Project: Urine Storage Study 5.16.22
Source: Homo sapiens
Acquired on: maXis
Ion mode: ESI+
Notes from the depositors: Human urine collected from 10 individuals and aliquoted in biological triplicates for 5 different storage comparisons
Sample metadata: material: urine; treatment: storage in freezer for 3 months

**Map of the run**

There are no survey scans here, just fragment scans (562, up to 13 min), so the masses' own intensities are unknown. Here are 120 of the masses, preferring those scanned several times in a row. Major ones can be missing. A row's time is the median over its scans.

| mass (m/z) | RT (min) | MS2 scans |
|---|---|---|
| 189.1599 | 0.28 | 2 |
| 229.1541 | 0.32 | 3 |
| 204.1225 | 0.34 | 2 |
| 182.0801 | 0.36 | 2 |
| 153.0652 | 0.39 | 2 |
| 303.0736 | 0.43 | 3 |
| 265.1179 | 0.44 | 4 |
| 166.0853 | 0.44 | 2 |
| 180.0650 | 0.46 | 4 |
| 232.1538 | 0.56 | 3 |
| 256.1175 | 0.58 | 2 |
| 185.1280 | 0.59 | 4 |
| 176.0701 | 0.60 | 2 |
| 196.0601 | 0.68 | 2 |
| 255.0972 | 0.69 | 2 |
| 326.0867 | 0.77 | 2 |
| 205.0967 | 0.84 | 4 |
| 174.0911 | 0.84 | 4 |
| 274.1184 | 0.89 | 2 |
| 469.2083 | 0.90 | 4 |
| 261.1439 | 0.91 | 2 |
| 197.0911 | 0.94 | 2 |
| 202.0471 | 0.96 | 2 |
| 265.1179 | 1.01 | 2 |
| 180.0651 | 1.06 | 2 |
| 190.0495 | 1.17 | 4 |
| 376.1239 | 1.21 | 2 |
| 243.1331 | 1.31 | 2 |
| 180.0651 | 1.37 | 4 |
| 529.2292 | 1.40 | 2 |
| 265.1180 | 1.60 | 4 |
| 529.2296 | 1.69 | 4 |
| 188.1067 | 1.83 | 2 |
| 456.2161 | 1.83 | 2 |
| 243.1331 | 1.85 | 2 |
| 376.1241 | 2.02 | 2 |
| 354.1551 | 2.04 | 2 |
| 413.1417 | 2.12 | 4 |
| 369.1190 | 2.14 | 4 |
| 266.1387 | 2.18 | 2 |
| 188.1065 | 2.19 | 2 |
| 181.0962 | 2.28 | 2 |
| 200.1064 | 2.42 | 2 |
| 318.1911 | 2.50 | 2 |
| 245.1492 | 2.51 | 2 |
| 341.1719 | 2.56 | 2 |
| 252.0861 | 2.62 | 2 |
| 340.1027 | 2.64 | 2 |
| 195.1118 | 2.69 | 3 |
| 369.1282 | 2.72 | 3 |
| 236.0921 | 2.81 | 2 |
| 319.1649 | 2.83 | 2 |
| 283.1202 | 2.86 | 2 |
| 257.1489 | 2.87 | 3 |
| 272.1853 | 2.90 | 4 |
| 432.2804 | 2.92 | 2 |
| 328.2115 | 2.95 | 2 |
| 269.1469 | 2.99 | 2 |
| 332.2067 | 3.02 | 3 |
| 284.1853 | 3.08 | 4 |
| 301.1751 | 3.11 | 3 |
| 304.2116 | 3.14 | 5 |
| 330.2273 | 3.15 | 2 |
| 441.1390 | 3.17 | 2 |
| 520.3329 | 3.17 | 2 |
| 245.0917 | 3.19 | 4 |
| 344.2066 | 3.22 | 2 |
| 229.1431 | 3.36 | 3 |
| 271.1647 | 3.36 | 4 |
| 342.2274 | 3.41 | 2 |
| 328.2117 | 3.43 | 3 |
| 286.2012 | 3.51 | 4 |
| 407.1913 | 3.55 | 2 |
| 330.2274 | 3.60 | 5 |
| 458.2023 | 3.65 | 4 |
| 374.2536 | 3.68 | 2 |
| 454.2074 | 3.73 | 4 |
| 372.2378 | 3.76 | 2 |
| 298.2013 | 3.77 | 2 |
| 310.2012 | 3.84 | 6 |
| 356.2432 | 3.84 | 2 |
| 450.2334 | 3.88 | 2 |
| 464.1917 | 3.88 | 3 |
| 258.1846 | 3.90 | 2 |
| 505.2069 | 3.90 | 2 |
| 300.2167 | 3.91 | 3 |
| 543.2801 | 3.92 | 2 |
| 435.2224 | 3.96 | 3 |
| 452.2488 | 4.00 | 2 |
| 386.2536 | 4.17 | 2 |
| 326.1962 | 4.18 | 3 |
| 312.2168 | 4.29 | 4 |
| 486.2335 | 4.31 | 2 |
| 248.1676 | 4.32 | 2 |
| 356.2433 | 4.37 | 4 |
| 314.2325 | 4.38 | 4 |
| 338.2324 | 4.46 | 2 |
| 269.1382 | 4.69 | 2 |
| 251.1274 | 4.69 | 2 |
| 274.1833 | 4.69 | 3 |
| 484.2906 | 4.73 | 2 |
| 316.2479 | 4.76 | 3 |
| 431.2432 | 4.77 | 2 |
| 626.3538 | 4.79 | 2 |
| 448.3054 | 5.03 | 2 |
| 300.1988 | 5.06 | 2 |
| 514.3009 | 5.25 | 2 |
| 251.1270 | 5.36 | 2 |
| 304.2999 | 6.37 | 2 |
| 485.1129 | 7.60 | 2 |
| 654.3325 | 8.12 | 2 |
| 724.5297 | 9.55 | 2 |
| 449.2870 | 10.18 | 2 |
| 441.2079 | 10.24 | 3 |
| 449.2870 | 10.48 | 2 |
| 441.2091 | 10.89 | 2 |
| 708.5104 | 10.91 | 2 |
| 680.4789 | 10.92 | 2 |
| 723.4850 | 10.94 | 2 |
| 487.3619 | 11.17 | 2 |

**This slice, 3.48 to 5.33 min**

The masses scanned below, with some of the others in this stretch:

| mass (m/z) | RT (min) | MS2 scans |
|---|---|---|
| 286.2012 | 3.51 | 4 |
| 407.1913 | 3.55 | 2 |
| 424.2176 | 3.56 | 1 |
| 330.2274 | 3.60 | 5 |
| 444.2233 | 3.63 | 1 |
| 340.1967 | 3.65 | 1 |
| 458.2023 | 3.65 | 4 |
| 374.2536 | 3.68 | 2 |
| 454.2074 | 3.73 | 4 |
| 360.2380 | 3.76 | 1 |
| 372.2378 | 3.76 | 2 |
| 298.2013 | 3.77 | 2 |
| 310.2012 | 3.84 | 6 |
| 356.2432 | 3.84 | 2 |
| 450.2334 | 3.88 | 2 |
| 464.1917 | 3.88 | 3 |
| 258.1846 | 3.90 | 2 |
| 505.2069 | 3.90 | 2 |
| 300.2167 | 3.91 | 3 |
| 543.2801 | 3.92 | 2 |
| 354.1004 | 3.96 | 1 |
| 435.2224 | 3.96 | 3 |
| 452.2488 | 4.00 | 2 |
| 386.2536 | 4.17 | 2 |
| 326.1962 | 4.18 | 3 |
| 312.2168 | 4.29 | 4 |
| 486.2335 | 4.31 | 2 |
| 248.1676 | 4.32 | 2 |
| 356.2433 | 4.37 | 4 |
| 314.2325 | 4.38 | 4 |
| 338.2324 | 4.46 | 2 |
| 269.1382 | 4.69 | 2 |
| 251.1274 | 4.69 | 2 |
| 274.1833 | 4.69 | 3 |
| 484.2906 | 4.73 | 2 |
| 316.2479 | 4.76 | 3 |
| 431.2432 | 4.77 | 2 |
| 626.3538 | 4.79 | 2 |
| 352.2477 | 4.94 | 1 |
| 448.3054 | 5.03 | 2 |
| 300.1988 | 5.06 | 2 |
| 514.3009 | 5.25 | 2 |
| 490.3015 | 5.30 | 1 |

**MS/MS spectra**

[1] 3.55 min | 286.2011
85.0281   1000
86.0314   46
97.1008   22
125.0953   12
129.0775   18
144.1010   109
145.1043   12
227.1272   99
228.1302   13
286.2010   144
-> The ion is C15H28NO4+. (p = 1.00). Likely class: Fatty Acyls.
Annotated peaks: 85.0281 = C4H5O2+; 144.1010 = C7H14NO2+; 227.1272 = C12H19O4+ (C3H9N lost); 286.2010 = C15H28NO4+ (precursor)

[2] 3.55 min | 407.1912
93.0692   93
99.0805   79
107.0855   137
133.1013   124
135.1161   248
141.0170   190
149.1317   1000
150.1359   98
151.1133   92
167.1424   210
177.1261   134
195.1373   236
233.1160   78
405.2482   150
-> Likely formula C18H30O10 ([M+H]+, ion C18H31O10+). (p = 0.93).
Annotated peaks: 93.0692 = C7H9+; 99.0805 = C6H11O+; 107.0855 = C8H11+; 133.1013 = C10H13+; 135.1161 = C10H15+; 141.0170 = C6H5O4+; 149.1317 = C11H17+; 167.1424 = C11H19O+; 177.1261 = C12H17O+; 195.1373 = C12H19O2+

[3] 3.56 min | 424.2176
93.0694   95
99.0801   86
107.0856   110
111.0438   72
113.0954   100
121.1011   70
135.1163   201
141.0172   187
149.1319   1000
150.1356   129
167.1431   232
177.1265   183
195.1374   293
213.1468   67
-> Elutes with scan 2, and the two masses fit one molecule, C18H30O10, as [M+H]+ there and [M+NH4]+ here. That would make the ion C18H34NO10+.
Annotated peaks: 93.0694 = C7H9+; 99.0801 = C6H11O+; 107.0856 = C8H11+; 111.0438 = C6H7O2+; 113.0954 = C7H13O+; 121.1011 = C9H13+; 135.1163 = C10H15+; 141.0172 = C6H5O4+; 149.1319 = C11H17+; 167.1431 = C11H19O+; 177.1265 = C12H17O+; 195.1374 = C12H19O2+; 213.1468 = C12H21O3+

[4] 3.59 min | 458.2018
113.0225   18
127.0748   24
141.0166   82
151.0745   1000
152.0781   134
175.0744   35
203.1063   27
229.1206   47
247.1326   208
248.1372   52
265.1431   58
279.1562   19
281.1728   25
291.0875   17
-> Likely formula C21H28O10 ([M+NH4]+, ion C21H32NO10+). (p = 0.93). Likely class: Organooxygen compounds.
Possible structures for C21H28O10 [M+NH4]+ (probability): gamma-CEHC glucuronide, Cc1c(OC2OC(C(=O)O)C(O)C(O)C2O)cc2c(c1C)OC(C)(CCC(=O)O)CC2 (18%); other (82%)
Annotated peaks: 151.0745 = C9H11O2+; 229.1206 = C15H17O2+; 247.1326 = C15H19O3+; 265.1431 = C15H21O4+

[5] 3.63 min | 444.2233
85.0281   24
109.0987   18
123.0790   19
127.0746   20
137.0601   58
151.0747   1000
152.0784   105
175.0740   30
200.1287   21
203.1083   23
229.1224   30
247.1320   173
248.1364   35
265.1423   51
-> Likely formula C21H30O9 ([M+NH4]+, ion C21H34NO9+). (p = 0.98).
Possible structures for C21H30O9 [M+NH4]+ (probability): gamma-CEHC Glc, Cc1c(OC2OC(CO)C(O)C(O)C2O)cc2c(c1C)OC(C)(CCC(=O)O)CC2 (37%); other (63%)
Annotated peaks: 137.0601 = C8H9O2+; 151.0747 = C9H11O2+; 247.1320 = C15H19O3+; 265.1423 = C15H21O4+

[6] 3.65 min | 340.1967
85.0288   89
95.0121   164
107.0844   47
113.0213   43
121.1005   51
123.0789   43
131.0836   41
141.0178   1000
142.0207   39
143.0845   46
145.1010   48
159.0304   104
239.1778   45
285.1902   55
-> Low-mass fragments fit 121.1005 C9H13+, 95.0121 C5H3O2+, 85.0288 C4H5O2+.

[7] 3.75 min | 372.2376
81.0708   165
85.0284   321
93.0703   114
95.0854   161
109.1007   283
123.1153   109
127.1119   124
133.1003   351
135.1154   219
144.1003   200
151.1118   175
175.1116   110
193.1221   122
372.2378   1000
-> Lipid: CAR 12:2;O2 (C19H33NO6, [M+H]+). Only the carbons, unsaturation and extra oxygens of the chain are known.
Annotated peaks: 85.0284 = C4H5O2+; 93.0703 = C7H9+; 95.0854 = C7H11+; 109.1007 = C8H13+; 127.1119 = C8H15O+; 133.1003 = C10H13+; 135.1154 = C10H15+; 151.1118 = C10H15O+; 175.1116 = C12H15O+; 193.1221 = C12H17O2+; 372.2378 = C19H34NO6+ (precursor)

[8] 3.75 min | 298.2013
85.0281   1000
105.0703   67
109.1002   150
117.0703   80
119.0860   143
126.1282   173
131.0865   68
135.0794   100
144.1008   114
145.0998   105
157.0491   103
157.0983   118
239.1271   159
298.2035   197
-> [M+H]+ of CAR 9:2, C16H27NO4 (rule-based lipid annotation). The chain is known only by its carbons and double bonds.
Annotated peaks: 85.0281 = C4H5O2+; 105.0703 = C8H9+; 109.1002 = C8H13+; 117.0703 = C9H9+; 119.0860 = C9H11+; 126.1282 = C8H16N+; 135.0794 = C9H11O+; 144.1008 = C7H14NO2+; 145.0998 = C11H13+; 157.0491 = C7H9O4+; 239.1271 = C13H19O4+ (C3H9N lost); 298.2035 = C16H28NO4+ (precursor)

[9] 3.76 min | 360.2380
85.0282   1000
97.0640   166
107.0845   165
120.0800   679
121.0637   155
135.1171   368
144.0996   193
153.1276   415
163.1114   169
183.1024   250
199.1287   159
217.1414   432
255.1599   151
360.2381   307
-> Probably CAR 11:1;O2, C18H33NO6, as [M+H]+. A better scan would help confirm this. (p = 0.72).
Annotated peaks: 85.0282 = C4H5O2+; 97.0640 = C6H9O+; 107.0845 = C8H11+; 120.0800 = C8H10N+; 121.0637 = C8H9O+; 135.1171 = C10H15+; 153.1276 = C10H17O+; 163.1114 = C11H15O+; 217.1414 = C11H21O4+; 255.1599 = C17H21NO+•; 360.2381 = C18H34NO6+ (precursor)

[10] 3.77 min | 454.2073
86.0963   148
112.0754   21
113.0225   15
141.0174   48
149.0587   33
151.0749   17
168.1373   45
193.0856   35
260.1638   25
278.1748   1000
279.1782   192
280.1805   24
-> Likely formula C22H31NO9 ([M+H]+, ion C22H32NO9+). (p = 0.99). Likely class: Organooxygen compounds.
Possible structures for C22H31NO9 [M+H]+ (probability): O=C(O)C1OC(Oc2cc(CCCCC(=O)N3CCCCC3)ccc2O)C(O)C(O)C1O (in silico) (12%); O=C(O)C1OC(Oc2ccc(CCCCC(=O)N3CCCCC3)cc2O)C(O)C(O)C1O (in silico) (10%); other (78%)
Annotated peaks: 86.0963 = C5H12N+; 141.0174 = C6H5O4+; 168.1373 = C10H18NO+; 278.1748 = C16H24NO3+

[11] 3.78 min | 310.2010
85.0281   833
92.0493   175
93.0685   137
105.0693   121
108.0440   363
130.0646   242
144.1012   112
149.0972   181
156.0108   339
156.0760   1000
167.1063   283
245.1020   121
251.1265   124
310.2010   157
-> Level 3: CAR 10:3 | C17H27NO4 | [M+H]+. Double-bond position and branching are not determined.
Annotated peaks: 85.0281 = C4H5O2+; 92.0493 = C6H6N+; 105.0693 = C8H9+; 108.0440 = C6H6NO+; 130.0646 = C9H8N+; 144.1012 = C7H14NO2+; 167.1063 = C10H15O2+; 251.1265 = C14H19O4+ (C3H9N lost); 310.2010 = C17H28NO4+ (precursor)

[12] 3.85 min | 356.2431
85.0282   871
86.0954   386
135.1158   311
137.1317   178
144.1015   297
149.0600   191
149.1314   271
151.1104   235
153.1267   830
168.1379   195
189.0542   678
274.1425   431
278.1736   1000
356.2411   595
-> CAR 12:2;O, C19H33NO5, [M+H]+; acylcarnitine by its class-specific fragments. The places of the oxygens and of any double bond are not determined.
Annotated peaks: 85.0282 = C4H5O2+; 86.0954 = C5H12N+; 135.1158 = C10H15+; 137.1317 = C10H17+; 144.1015 = C7H14NO2+; 149.0600 = C9H9O2+; 149.1314 = C11H17+; 151.1104 = C10H15O+; 153.1267 = C10H17O+; 168.1379 = C10H18NO+; 189.0542 = C11H9O3+; 278.1736 = C16H24NO3+; 356.2411 = C19H34NO5+ (precursor)

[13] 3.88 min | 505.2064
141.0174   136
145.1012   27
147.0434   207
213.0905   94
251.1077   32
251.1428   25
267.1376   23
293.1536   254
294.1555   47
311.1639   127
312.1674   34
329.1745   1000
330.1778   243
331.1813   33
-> Likely formula C26H32O10 ([M+H]+, ion C26H33O10+). (p = 0.93).
Annotated peaks: 141.0174 = C6H5O4+; 147.0434 = C9H7O2+; 213.0905 = C14H13O2+; 293.1536 = C20H21O2+; 311.1639 = C20H23O3+; 329.1745 = C20H25O4+

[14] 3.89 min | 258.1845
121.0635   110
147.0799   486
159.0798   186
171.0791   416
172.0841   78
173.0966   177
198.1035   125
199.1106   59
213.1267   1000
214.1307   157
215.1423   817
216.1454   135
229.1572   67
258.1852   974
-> The ion is C17H24NO+. (p = 1.00). Likely class: Morphinans.
Annotated peaks: 121.0635 = C8H9O+; 147.0799 = C10H11O+; 159.0798 = C11H11O+ (C6H13N lost); 171.0791 = C12H11O+ (C5H13N lost); 173.0966 = C12H13O+ (C5H11N lost); 198.1035 = C14H14O+•; 199.1106 = C14H15O+ (C3H9N lost); 213.1267 = C15H17O+ (C2H7N lost); 215.1423 = C15H19O+ (C2H5N lost); 229.1572 = C16H21O+ (CH3N lost); 258.1852 = C17H24NO+ (precursor)

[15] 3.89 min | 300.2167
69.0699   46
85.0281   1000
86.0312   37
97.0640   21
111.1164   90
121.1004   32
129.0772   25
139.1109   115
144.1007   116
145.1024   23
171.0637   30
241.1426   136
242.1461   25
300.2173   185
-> Level 3: CAR 9:1 | C16H29NO4 | [M+H]+. The chain is known only by its carbons and double bonds.
Annotated peaks: 69.0699 = C5H9+; 85.0281 = C4H5O2+; 111.1164 = C8H15+; 139.1109 = C9H15O+; 144.1007 = C7H14NO2+; 241.1426 = C13H21O4+ (C3H9N lost); 300.2173 = C16H30NO4+ (precursor)

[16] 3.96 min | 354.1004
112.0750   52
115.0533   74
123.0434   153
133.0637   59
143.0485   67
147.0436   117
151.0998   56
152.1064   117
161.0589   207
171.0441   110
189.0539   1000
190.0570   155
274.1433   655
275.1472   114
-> Likely formula C16H19NO6S ([M+H]+, ion C16H20NO6S+). (p = 1.00).
Possible structures for C16H19NO6S [M+H]+ (probability): O=C(C=CC=Cc1ccc(O)c(OS(=O)(=O)O)c1)N1CCCCC1 (in silico) (8%); O=C(C=CC=Cc1ccc(OS(=O)(=O)O)c(O)c1)N1CCCCC1 (in silico) (7%); other (85%)
Annotated peaks: 112.0750 = C6H10NO+; 115.0533 = C9H7+; 123.0434 = C7H7O2+; 133.0637 = C9H9O+; 143.0485 = C10H7O+; 147.0436 = C9H7O2+; 152.1064 = C9H14NO+; 161.0589 = C10H9O2+; 171.0441 = C11H7O2+; 189.0539 = C11H9O3+; 274.1433 = C16H20NO3+ (SO3 lost)

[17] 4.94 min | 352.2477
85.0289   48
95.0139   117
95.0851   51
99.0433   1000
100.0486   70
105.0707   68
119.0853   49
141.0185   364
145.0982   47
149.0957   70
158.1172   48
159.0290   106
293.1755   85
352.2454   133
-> Best ion formula, uncertain: C20H34NO4+. (p = 0.83).
Annotated peaks: 85.0289 = C4H5O2+; 95.0851 = C7H11+; 99.0433 = C5H7O2+; 119.0853 = C9H11+; 141.0185 = C6H5O4+; 149.0957 = C10H13O+; 158.1172 = C8H16NO2+; 293.1755 = C17H25O4+ (C3H9N lost); 352.2454 = C20H34NO4+ (precursor)

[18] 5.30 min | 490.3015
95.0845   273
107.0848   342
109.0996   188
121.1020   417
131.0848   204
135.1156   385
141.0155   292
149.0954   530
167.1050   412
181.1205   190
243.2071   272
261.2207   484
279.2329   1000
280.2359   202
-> Best ion formula, uncertain: C24H44NO9+. A better scan would help confirm this.

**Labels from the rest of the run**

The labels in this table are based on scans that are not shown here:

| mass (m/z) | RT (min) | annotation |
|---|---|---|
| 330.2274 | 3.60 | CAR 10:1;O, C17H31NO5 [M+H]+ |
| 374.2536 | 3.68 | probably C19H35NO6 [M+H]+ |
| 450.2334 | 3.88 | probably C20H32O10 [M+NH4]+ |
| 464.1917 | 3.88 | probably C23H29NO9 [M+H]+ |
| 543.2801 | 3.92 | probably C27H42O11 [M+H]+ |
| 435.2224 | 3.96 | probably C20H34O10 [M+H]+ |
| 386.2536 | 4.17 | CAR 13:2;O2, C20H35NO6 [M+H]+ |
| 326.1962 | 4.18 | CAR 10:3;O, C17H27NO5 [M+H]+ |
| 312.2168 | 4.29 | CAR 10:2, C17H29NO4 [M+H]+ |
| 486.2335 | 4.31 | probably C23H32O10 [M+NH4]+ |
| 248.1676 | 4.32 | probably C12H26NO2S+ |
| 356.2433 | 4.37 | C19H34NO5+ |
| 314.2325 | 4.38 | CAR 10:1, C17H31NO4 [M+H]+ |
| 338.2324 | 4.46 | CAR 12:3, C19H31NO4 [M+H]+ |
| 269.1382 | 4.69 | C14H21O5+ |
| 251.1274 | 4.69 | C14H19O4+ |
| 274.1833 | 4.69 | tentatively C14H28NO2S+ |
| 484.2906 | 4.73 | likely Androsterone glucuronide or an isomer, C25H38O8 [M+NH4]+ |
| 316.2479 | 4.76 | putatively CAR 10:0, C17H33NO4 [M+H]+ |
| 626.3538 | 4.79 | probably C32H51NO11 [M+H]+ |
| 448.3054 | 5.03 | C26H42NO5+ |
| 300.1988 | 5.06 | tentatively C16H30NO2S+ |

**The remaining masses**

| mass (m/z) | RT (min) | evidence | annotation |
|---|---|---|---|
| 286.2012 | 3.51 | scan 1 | C15H28NO4+ |
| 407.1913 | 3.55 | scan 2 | probably C18H30O10 [M+H]+ |
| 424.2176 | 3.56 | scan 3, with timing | probably [M+NH4]+ of the molecule that gives 407.1913 (C18H30O10) |
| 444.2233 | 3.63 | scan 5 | probably C21H30O9 [M+NH4]+ |
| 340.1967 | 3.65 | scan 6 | unknown |
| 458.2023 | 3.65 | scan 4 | probably C21H28O10 [M+NH4]+ |
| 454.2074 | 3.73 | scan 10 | probably C22H31NO9 [M+H]+ |
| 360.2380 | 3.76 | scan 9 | likely CAR 11:1;O2, C18H33NO6 [M+H]+ |
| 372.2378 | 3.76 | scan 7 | CAR 12:2;O2, C19H33NO6 [M+H]+ |
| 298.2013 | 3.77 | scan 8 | CAR 9:2, C16H27NO4 [M+H]+ |
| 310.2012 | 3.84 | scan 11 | CAR 10:3, C17H27NO4 [M+H]+ |
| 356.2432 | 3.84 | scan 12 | CAR 12:2;O, C19H33NO5 [M+H]+ |
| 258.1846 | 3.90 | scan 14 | C17H24NO+ |
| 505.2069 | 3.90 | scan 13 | probably C26H32O10 [M+H]+ |
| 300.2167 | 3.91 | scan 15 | CAR 9:1, C16H29NO4 [M+H]+ |
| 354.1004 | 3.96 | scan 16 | probably C16H19NO6S [M+H]+ |
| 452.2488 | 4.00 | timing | probably [M+NH4]+ of the molecule that gives 435.2224 (C20H34O10) |
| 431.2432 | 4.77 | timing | probably [M+H-2H2O]+ of the molecule that gives 484.2906 (likely Androsterone glucuronide or an isomer) |
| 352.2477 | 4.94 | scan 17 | tentatively C20H34NO4+ |
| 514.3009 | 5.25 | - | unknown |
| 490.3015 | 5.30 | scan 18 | tentatively C24H44NO9+ |

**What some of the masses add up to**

- At 3.55 min, 2 masses probably come from one molecule, C18H30O10: 407.1913 [M+H]+ and 424.2176 [M+NH4]+.
- At 3.96 min, 2 masses probably come from one molecule, C20H34O10: 435.2224 [M+H]+ and 452.2488 [M+NH4]+.
- At 4.73 min, 2 masses probably come from one molecule, likely Androsterone glucuronide or an isomer (C25H38O8): 484.2906 [M+NH4]+ and 431.2432 [M+H-2H2O]+.